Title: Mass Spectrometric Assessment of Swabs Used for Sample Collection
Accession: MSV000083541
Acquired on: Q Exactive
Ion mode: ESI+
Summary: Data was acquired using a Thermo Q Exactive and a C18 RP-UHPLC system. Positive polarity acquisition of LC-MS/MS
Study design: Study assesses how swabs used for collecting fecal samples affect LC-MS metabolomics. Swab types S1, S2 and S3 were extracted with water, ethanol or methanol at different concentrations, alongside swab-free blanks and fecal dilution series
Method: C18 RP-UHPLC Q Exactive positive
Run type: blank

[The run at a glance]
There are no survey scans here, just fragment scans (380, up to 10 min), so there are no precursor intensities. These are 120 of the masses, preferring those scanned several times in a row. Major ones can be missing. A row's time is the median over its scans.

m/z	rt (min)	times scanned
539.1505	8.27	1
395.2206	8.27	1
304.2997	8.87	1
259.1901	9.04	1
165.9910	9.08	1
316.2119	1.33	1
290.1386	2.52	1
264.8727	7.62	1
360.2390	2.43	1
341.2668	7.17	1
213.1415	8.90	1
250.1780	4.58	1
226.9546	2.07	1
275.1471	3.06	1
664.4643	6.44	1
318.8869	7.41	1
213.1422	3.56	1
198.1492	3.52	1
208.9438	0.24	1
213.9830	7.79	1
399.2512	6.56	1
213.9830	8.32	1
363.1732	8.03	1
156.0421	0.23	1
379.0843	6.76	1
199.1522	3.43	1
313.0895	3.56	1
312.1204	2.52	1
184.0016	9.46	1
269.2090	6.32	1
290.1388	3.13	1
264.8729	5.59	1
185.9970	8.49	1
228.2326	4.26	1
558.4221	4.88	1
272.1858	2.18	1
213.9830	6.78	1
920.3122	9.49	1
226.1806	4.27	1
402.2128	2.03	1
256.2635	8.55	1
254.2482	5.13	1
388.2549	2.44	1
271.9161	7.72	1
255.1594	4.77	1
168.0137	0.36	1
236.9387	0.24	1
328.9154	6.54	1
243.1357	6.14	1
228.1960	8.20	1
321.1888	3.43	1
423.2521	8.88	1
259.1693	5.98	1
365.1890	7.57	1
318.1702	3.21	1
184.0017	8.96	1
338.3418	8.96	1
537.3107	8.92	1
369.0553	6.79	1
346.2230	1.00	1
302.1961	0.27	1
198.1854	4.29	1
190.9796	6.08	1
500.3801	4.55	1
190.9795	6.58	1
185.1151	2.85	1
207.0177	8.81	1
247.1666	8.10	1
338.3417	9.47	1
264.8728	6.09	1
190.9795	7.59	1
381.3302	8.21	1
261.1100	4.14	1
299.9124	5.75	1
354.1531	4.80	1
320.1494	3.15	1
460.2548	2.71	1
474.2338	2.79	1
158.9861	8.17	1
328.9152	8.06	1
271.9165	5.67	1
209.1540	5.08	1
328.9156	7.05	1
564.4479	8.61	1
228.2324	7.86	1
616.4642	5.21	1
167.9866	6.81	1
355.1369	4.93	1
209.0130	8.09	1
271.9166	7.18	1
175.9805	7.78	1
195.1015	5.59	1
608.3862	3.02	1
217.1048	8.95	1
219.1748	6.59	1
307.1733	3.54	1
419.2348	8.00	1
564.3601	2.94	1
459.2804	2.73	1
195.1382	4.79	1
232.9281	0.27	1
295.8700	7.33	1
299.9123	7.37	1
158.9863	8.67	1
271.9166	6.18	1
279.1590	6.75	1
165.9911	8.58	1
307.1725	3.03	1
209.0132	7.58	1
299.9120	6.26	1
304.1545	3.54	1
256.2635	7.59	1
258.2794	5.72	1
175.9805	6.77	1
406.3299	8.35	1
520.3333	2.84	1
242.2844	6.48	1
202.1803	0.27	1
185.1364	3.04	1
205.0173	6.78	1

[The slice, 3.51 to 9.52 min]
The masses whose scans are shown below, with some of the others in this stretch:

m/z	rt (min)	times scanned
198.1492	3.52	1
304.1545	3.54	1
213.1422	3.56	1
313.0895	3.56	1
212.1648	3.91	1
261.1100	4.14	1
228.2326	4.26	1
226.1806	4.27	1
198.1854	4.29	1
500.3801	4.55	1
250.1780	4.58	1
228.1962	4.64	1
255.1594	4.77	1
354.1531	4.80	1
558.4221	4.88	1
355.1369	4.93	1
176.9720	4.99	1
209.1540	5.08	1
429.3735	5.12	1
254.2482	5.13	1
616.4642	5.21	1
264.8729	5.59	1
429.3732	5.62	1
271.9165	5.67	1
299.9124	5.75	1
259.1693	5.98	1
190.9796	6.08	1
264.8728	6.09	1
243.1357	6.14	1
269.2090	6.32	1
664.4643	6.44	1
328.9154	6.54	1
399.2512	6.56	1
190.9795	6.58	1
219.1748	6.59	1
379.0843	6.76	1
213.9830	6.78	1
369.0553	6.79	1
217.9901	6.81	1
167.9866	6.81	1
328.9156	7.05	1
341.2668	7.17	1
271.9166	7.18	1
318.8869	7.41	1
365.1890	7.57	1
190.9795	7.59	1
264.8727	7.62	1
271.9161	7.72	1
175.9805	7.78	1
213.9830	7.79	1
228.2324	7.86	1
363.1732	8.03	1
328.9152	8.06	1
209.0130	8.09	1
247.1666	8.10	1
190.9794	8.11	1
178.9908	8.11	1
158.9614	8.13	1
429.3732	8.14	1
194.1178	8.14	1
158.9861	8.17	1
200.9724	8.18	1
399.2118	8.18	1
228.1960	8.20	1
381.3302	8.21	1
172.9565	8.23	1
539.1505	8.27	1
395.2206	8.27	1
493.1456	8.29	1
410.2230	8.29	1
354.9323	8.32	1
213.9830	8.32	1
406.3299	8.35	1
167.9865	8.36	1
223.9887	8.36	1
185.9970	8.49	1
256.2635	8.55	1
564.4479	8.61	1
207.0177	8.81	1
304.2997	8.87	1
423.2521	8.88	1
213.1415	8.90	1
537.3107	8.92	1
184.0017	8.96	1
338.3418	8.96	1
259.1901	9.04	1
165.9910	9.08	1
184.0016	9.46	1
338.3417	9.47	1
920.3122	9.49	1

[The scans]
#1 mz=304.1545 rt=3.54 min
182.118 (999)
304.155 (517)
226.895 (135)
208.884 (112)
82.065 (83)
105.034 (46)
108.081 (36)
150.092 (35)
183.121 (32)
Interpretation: Putatively Cocaine (C17H21NO4, [M+H]+): COC(=O)C1C(OC(=O)c2ccccc2)CC2CCC1N2C. Belongs to Benzenoids / Benzene and substituted derivatives.
Fragment ions: 304.155 C17H22NO4+ precursor; 182.118 C10H16NO2+ from *C1CC2CCC(C1C(=O)OC)N2C; 150.092 C9H12NO+; 108.081 C7H10N+; 105.034 C7H5O+ benzoyl; 82.065 C5H8N+

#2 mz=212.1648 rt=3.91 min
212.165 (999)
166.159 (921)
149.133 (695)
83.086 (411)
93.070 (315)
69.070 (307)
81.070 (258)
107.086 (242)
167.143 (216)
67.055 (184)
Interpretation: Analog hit: Dodecanedioic acid | O=C(O)CCCCCCCCCCC(=O)O | [M+H-H2O]+ | delta -0.9840 | +HN -O. (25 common, 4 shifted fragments) Ion formula C12H22NO2+. Treat the relationship as a lead only.
Fragment ions: 212.165 C12H22NO2+ precursor; 167.143 C11H19O+; 166.159 C11H20N+; 149.133 C11H17+; 107.086 C8H11+; 93.070 C7H9+; 83.086 C6H11+; 81.070 C6H9+; 69.070 C5H9+; 67.055 C5H7+

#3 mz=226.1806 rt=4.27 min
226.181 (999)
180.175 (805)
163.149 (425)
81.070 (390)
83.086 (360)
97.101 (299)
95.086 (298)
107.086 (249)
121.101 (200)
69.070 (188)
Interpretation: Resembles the [M+H-H2O]+ spectrum of FA 13:1;O2 (m/z 227.1642); the precursor differs by +HN -O. 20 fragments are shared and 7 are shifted. That gives C13H24NO2+. Likely change: O replaced by NH (such as acid to amide). The formula is firmer than the structure.
Fragment ions: 226.181 C13H24NO2+ precursor; 180.175 C12H22N+; 163.149 C12H19+; 121.101 C9H13+; 107.086 C8H11+; 97.101 C7H13+; 95.086 C7H11+; 83.086 C6H11+; 81.070 C6H9+; 69.070 C5H9+

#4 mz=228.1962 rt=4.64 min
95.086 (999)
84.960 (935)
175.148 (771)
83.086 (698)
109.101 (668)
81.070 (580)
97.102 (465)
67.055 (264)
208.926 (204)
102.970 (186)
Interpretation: The ion is C13H26NO2+.
Fragment ions: 175.148 C13H19+; 109.101 C8H13+; 97.102 C7H13+; 95.086 C7H11+; 83.086 C6H11+; 81.070 C6H9+; 67.055 C5H7+
Chance of each structure for C13H25NO2 [M+H]+: 43% 13-aminotridec-8-enoic acid, NCCCCC=CCCCCCCC(=O)O; 57% not listed

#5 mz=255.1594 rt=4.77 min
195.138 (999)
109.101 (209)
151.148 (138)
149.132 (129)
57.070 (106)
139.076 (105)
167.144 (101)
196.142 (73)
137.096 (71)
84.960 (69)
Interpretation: The ion is C14H23O4+.
Fragment ions: 195.138 C12H19O2+; 167.144 C11H19O+; 151.148 C11H19+; 149.132 C11H17+; 139.076 C8H11O2+; 137.096 C9H13O+; 109.101 C8H13+; 57.070 C4H9+

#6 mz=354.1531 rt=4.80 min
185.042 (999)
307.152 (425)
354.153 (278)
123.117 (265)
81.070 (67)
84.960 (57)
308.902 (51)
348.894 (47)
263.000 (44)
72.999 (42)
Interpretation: Ion formula probably C15H25NNaO7+.
Fragment ions: 354.153 C15H25NNaO7+ precursor; 185.042 C6H10NaO5+; 123.117 C9H15+; 81.070 C6H9+

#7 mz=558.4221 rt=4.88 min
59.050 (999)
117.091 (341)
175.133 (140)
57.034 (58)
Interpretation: [M+NH4]+ of C27H56O10: PPG (9), CC(O)COC(C)COC(C)COC(C)COC(C)COC(C)COC(C)COC(C)COC(C)CO. Likely class: Organooxygen compounds.
Fragment ions: 175.133 C9H19O3+; 117.091 C6H13O2+; 59.050 C3H7O+; 57.034 C3H5O+
Chance of each structure for C27H56O10 [M+NH4]+: 97% PPG (9), CC(O)COC(C)COC(C)COC(C)COC(C)COC(C)COC(C)COC(C)COC(C)CO; 3% not listed

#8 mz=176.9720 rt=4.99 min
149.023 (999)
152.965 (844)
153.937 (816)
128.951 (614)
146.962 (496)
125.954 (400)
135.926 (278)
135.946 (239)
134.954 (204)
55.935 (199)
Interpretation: Likely inorganic or metal-containing ion.

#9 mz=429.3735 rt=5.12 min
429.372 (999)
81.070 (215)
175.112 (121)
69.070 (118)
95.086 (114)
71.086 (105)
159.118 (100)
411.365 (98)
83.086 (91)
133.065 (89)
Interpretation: The ion is C29H49O2+. Likely class: Steroids and steroid derivatives. A better scan would help confirm this.
Fragment ions: 429.372 C29H49O2+ precursor; 411.365 C29H47O+; 175.112 C12H15O+; 159.118 C12H15+; 133.065 C9H9O+; 95.086 C7H11+; 83.086 C6H11+; 81.070 C6H9+; 71.086 C5H11+; 69.070 C5H9+

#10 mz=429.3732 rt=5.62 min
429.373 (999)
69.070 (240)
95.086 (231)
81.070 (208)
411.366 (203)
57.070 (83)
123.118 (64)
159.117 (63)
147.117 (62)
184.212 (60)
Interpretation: Ion formula probably C29H49O2+. Likely class: Steroids and steroid derivatives. A better scan would help confirm this.
Fragment ions: 429.373 C29H49O2+ precursor; 159.117 C12H15+; 147.117 C11H15+; 123.118 C9H15+; 95.086 C7H11+; 81.070 C6H9+; 69.070 C5H9+; 57.070 C4H9+

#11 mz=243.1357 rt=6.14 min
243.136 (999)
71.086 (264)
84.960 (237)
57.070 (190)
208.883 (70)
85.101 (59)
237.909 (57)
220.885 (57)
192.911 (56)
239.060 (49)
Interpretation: Ion formula probably C14H20NaO2+. Another ion of the same compound would help confirm this.

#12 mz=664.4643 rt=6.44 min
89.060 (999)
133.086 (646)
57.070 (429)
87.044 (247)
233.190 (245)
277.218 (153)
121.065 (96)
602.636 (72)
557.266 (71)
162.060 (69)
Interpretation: [M+NH4]+ of C34H62O11; best candidate, uncertain: Oxtoxynol-10, CC(C)(C)CC(C)(C)c1ccc(OCCOCCOCCOCCOCCOCCOCCOCCOCCOCCO)cc1. Likely class: Benzene and substituted derivatives.
Fragment ions: 277.218 C18H29O2+; 233.190 C16H25O+; 133.086 C6H13O3+; 121.065 C8H9O+; 89.060 C4H9O2+; 87.044 C4H7O2+; 57.070 C4H9+
Chance of each structure for C34H62O11 [M+NH4]+: 55% Oxtoxynol-10, CC(C)(C)CC(C)(C)c1ccc(OCCOCCOCCOCCOCCOCCOCCOCCOCCOCCO)cc1; 45% not listed

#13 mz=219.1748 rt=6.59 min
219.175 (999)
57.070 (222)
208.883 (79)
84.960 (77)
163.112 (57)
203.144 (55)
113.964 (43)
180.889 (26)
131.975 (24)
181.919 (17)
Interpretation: C15H23O+; most likely C15H22O as [M+H]+. No structure assigned. A better scan would help confirm this.
Fragment ions: 219.175 C15H23O+ precursor; 203.144 C14H19O+; 163.112 C11H15O+; 57.070 C4H9+
Chance of each structure for C15H22O [M+H]+: 39% 3,5-Di-tert-butylbenzaldehyde, CC(C)(C)c1cc(C=O)cc(C(C)(C)C)c1; 4% C=C1C=C(C(C)(C)C)C(=O)C(C(C)(C)C)=C1; 57% not listed

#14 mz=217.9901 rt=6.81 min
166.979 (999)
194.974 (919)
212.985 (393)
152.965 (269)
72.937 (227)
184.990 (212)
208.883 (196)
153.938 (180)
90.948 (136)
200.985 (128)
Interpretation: Likely inorganic or metal-containing ion.

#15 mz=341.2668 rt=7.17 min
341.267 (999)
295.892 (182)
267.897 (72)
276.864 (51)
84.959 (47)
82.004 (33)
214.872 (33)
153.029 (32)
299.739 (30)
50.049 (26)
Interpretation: The ion is C18H38NaO4+. Another ion of the same compound would help confirm this.

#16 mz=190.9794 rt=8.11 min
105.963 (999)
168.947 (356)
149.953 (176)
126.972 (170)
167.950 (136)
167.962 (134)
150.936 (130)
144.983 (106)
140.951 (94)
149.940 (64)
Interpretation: Likely inorganic or metal-containing ion.

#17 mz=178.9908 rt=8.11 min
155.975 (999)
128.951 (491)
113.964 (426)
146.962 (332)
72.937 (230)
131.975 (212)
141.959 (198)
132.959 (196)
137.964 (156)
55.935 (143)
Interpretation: Likely inorganic or metal-containing ion.

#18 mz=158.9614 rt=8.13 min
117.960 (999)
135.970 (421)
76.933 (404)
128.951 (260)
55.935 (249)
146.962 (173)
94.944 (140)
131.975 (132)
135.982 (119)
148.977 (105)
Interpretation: Likely salt cluster ion.

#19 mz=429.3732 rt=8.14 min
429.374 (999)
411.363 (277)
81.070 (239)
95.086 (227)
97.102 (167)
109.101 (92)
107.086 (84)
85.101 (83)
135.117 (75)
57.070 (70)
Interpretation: The ion is C29H49O2+. A better scan would help confirm this.
Fragment ions: 429.374 C29H49O2+ precursor; 411.363 C29H47O+; 135.117 C10H15+; 109.101 C8H13+; 107.086 C8H11+; 97.102 C7H13+; 95.086 C7H11+; 85.101 C6H13+; 81.070 C6H9+; 57.070 C4H9+
Chance of each structure for C29H48O2 [M+H]+: 6% CCC(CCC(C)C1CCC2C3C(C=O)=C4CC(O)CCC4(C)C3CCC12C)C(C)C; 6% Stigmastane-3,6-dione, CCC(CCC(C)C1CCC2C3CC(=O)C4CC(=O)CCC4(C)C3CCC12C)C(C)C; 3% CCC(CCC(C)C1CCC2C3C(=O)C=C4CC(O)CCC4(C)C3CCC12C)C(C)C; 85% not listed

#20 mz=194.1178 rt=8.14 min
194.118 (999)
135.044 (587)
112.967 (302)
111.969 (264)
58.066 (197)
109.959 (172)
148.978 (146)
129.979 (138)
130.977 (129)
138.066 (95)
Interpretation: [M]+ of C11H16NO2; best candidate, uncertain: (4-carboxyphenyl)methyl-trimethylazanium, C[N+](C)(C)Cc1ccc(C(=O)O)cc1.

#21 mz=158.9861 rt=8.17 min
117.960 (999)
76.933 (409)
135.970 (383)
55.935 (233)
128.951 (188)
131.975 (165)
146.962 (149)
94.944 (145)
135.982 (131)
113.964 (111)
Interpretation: Likely inorganic or metal-containing ion.

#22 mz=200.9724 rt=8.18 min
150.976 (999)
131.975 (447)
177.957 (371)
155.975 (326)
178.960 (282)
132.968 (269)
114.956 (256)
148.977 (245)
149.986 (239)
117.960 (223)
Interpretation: Likely inorganic or metal-containing ion.

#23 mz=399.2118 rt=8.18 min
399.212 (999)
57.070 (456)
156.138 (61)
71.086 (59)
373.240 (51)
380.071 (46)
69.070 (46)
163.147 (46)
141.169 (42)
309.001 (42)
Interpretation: Candidate ion formulas, none certain: C19H31N2O7+, score 0.13.

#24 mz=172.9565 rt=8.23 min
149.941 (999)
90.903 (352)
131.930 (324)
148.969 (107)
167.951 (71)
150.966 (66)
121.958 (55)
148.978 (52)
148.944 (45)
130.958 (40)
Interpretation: Likely inorganic or metal-containing ion.

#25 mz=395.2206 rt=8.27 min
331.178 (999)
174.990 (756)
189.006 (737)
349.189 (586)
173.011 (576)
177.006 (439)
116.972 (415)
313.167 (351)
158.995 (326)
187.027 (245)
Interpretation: No annotation.

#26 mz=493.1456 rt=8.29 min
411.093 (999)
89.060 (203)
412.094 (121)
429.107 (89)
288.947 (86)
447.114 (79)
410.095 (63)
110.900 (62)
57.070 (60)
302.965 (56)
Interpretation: Unassigned.

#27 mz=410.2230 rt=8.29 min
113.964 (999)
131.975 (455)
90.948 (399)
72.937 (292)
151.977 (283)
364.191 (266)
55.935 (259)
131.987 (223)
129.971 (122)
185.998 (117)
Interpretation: No annotation.

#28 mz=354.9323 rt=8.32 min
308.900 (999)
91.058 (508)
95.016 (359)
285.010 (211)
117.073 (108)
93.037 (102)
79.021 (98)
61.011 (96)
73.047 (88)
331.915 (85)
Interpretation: Likely inorganic or metal-containing ion. A better scan would help confirm this.

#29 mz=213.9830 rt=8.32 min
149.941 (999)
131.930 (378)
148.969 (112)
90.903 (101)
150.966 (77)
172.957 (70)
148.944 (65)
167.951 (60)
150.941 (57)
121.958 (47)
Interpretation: Likely inorganic or metal-containing ion.

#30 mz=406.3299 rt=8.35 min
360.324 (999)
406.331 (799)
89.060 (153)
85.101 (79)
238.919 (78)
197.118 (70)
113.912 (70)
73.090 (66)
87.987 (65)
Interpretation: C23H45NNaO3+; most likely C23H45NO3 as [M+Na]+. No structure assigned. Another ion of the same compound would help confirm this.
Fragment ions: 406.331 C23H45NNaO3+ precursor; 360.324 C22H43NNaO+; 197.118 C11H17O3+; 85.101 C6H13+

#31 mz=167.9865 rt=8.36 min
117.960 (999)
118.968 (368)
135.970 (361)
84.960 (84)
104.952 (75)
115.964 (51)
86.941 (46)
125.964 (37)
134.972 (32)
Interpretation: Likely inorganic or metal-containing ion.

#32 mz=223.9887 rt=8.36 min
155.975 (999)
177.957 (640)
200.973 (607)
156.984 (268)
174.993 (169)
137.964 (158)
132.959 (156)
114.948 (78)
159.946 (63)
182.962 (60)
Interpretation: Likely inorganic or metal-containing ion.

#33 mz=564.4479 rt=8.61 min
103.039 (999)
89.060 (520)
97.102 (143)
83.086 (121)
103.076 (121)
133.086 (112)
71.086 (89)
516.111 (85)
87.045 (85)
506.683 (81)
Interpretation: Candidate ion formulas, none certain: C30H62NO8+, score 0.58. If C30H62NO8+: assigned product ions: 103.076 C5H11O2+, 103.039 C4H7O3+, 97.102 C7H13+, 87.045 C4H7O2+, 83.086 C6H11+, 71.086 C5H11+.

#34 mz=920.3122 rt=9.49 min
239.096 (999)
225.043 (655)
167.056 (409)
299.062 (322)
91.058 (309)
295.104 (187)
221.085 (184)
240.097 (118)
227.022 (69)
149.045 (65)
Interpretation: Likely siloxane background ion.

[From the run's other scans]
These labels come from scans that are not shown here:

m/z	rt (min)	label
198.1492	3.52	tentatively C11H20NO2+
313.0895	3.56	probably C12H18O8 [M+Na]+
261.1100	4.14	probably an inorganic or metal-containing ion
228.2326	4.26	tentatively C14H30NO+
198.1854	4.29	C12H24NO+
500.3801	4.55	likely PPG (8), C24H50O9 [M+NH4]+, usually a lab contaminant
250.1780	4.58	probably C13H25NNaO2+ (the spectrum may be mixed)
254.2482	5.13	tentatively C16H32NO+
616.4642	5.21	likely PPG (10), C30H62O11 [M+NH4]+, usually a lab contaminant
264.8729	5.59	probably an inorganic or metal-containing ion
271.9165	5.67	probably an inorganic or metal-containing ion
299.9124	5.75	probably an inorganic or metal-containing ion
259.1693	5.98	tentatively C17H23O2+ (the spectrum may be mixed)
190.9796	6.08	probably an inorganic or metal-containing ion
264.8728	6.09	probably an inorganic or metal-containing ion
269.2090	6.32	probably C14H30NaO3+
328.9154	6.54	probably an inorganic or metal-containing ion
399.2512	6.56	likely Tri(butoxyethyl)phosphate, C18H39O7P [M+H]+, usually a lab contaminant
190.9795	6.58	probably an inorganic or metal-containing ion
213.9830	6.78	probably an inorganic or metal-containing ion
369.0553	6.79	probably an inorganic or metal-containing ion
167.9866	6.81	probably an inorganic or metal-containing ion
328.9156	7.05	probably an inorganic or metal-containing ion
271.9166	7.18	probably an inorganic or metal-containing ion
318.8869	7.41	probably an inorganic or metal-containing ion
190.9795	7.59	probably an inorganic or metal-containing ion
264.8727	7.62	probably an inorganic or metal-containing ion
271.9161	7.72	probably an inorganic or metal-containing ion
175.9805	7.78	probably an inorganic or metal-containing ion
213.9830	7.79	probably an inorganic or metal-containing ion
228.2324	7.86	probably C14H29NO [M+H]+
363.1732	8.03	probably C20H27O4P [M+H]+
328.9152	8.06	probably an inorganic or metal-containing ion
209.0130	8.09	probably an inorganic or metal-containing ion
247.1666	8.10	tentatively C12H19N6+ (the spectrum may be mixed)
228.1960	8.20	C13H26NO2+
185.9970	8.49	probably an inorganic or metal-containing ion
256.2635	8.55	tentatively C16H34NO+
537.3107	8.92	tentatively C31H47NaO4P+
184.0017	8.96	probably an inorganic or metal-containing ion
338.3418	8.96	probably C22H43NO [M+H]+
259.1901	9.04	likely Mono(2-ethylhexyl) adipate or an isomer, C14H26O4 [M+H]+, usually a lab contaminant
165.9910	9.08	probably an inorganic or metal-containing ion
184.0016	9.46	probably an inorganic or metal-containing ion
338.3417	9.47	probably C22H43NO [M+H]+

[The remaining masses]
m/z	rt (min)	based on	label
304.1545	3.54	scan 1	putatively Cocaine, C17H21NO4 [M+H]+
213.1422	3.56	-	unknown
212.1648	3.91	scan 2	C12H22NO2+
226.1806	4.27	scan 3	C13H24NO2+
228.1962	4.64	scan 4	C13H26NO2+
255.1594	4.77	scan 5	C14H23O4+
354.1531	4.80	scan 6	tentatively C15H25NNaO7+
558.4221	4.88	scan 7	PPG (9), C27H56O10 [M+NH4]+, usually a lab contaminant
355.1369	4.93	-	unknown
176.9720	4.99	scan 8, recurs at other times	probably an inorganic or metal-containing ion (perhaps background, or a peak's tail)
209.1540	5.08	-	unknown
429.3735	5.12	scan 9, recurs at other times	probably C29H49O2+ (perhaps background, or a peak's tail)
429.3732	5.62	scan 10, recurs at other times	tentatively C29H49O2+ (perhaps background, or a peak's tail)
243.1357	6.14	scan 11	tentatively C14H20NaO2+
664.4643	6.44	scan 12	tentatively Oxtoxynol-10, C34H62O11 [M+NH4]+, usually a lab contaminant
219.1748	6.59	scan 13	probably C15H22O [M+H]+
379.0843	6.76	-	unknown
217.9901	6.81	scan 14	probably an inorganic or metal-containing ion
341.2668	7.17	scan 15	probably C18H38NaO4+
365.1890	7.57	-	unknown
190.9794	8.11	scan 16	probably an inorganic or metal-containing ion
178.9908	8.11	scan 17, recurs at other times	probably an inorganic or metal-containing ion (perhaps background, or a peak's tail)
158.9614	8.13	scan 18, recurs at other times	probably a salt cluster ion (perhaps background, or a peak's tail)
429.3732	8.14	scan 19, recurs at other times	probably C29H49O2+ (perhaps background, or a peak's tail)
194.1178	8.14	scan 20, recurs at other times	tentatively (4-carboxyphenyl)methyl-trimethylazanium, C11H16NO2 [M]+, usually a lab contaminant (perhaps background, or a peak's tail)
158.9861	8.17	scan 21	probably an inorganic or metal-containing ion
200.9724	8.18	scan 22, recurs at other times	probably an inorganic or metal-containing ion (perhaps background, or a peak's tail)
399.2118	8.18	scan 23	unknown
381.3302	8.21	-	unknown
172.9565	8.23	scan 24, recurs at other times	probably an inorganic or metal-containing ion (perhaps background, or a peak's tail)
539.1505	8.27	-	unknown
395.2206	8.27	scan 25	unknown
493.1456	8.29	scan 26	unknown
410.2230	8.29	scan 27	unknown
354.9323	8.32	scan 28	probably an inorganic or metal-containing ion
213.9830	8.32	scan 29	probably an inorganic or metal-containing ion
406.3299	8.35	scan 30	probably C23H45NO3 [M+Na]+
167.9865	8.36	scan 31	probably an inorganic or metal-containing ion
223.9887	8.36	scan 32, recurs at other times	probably an inorganic or metal-containing ion (perhaps background, or a peak's tail)
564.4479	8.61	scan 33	unknown
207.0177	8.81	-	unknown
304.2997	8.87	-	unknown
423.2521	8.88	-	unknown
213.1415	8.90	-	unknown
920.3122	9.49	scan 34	probably a siloxane background ion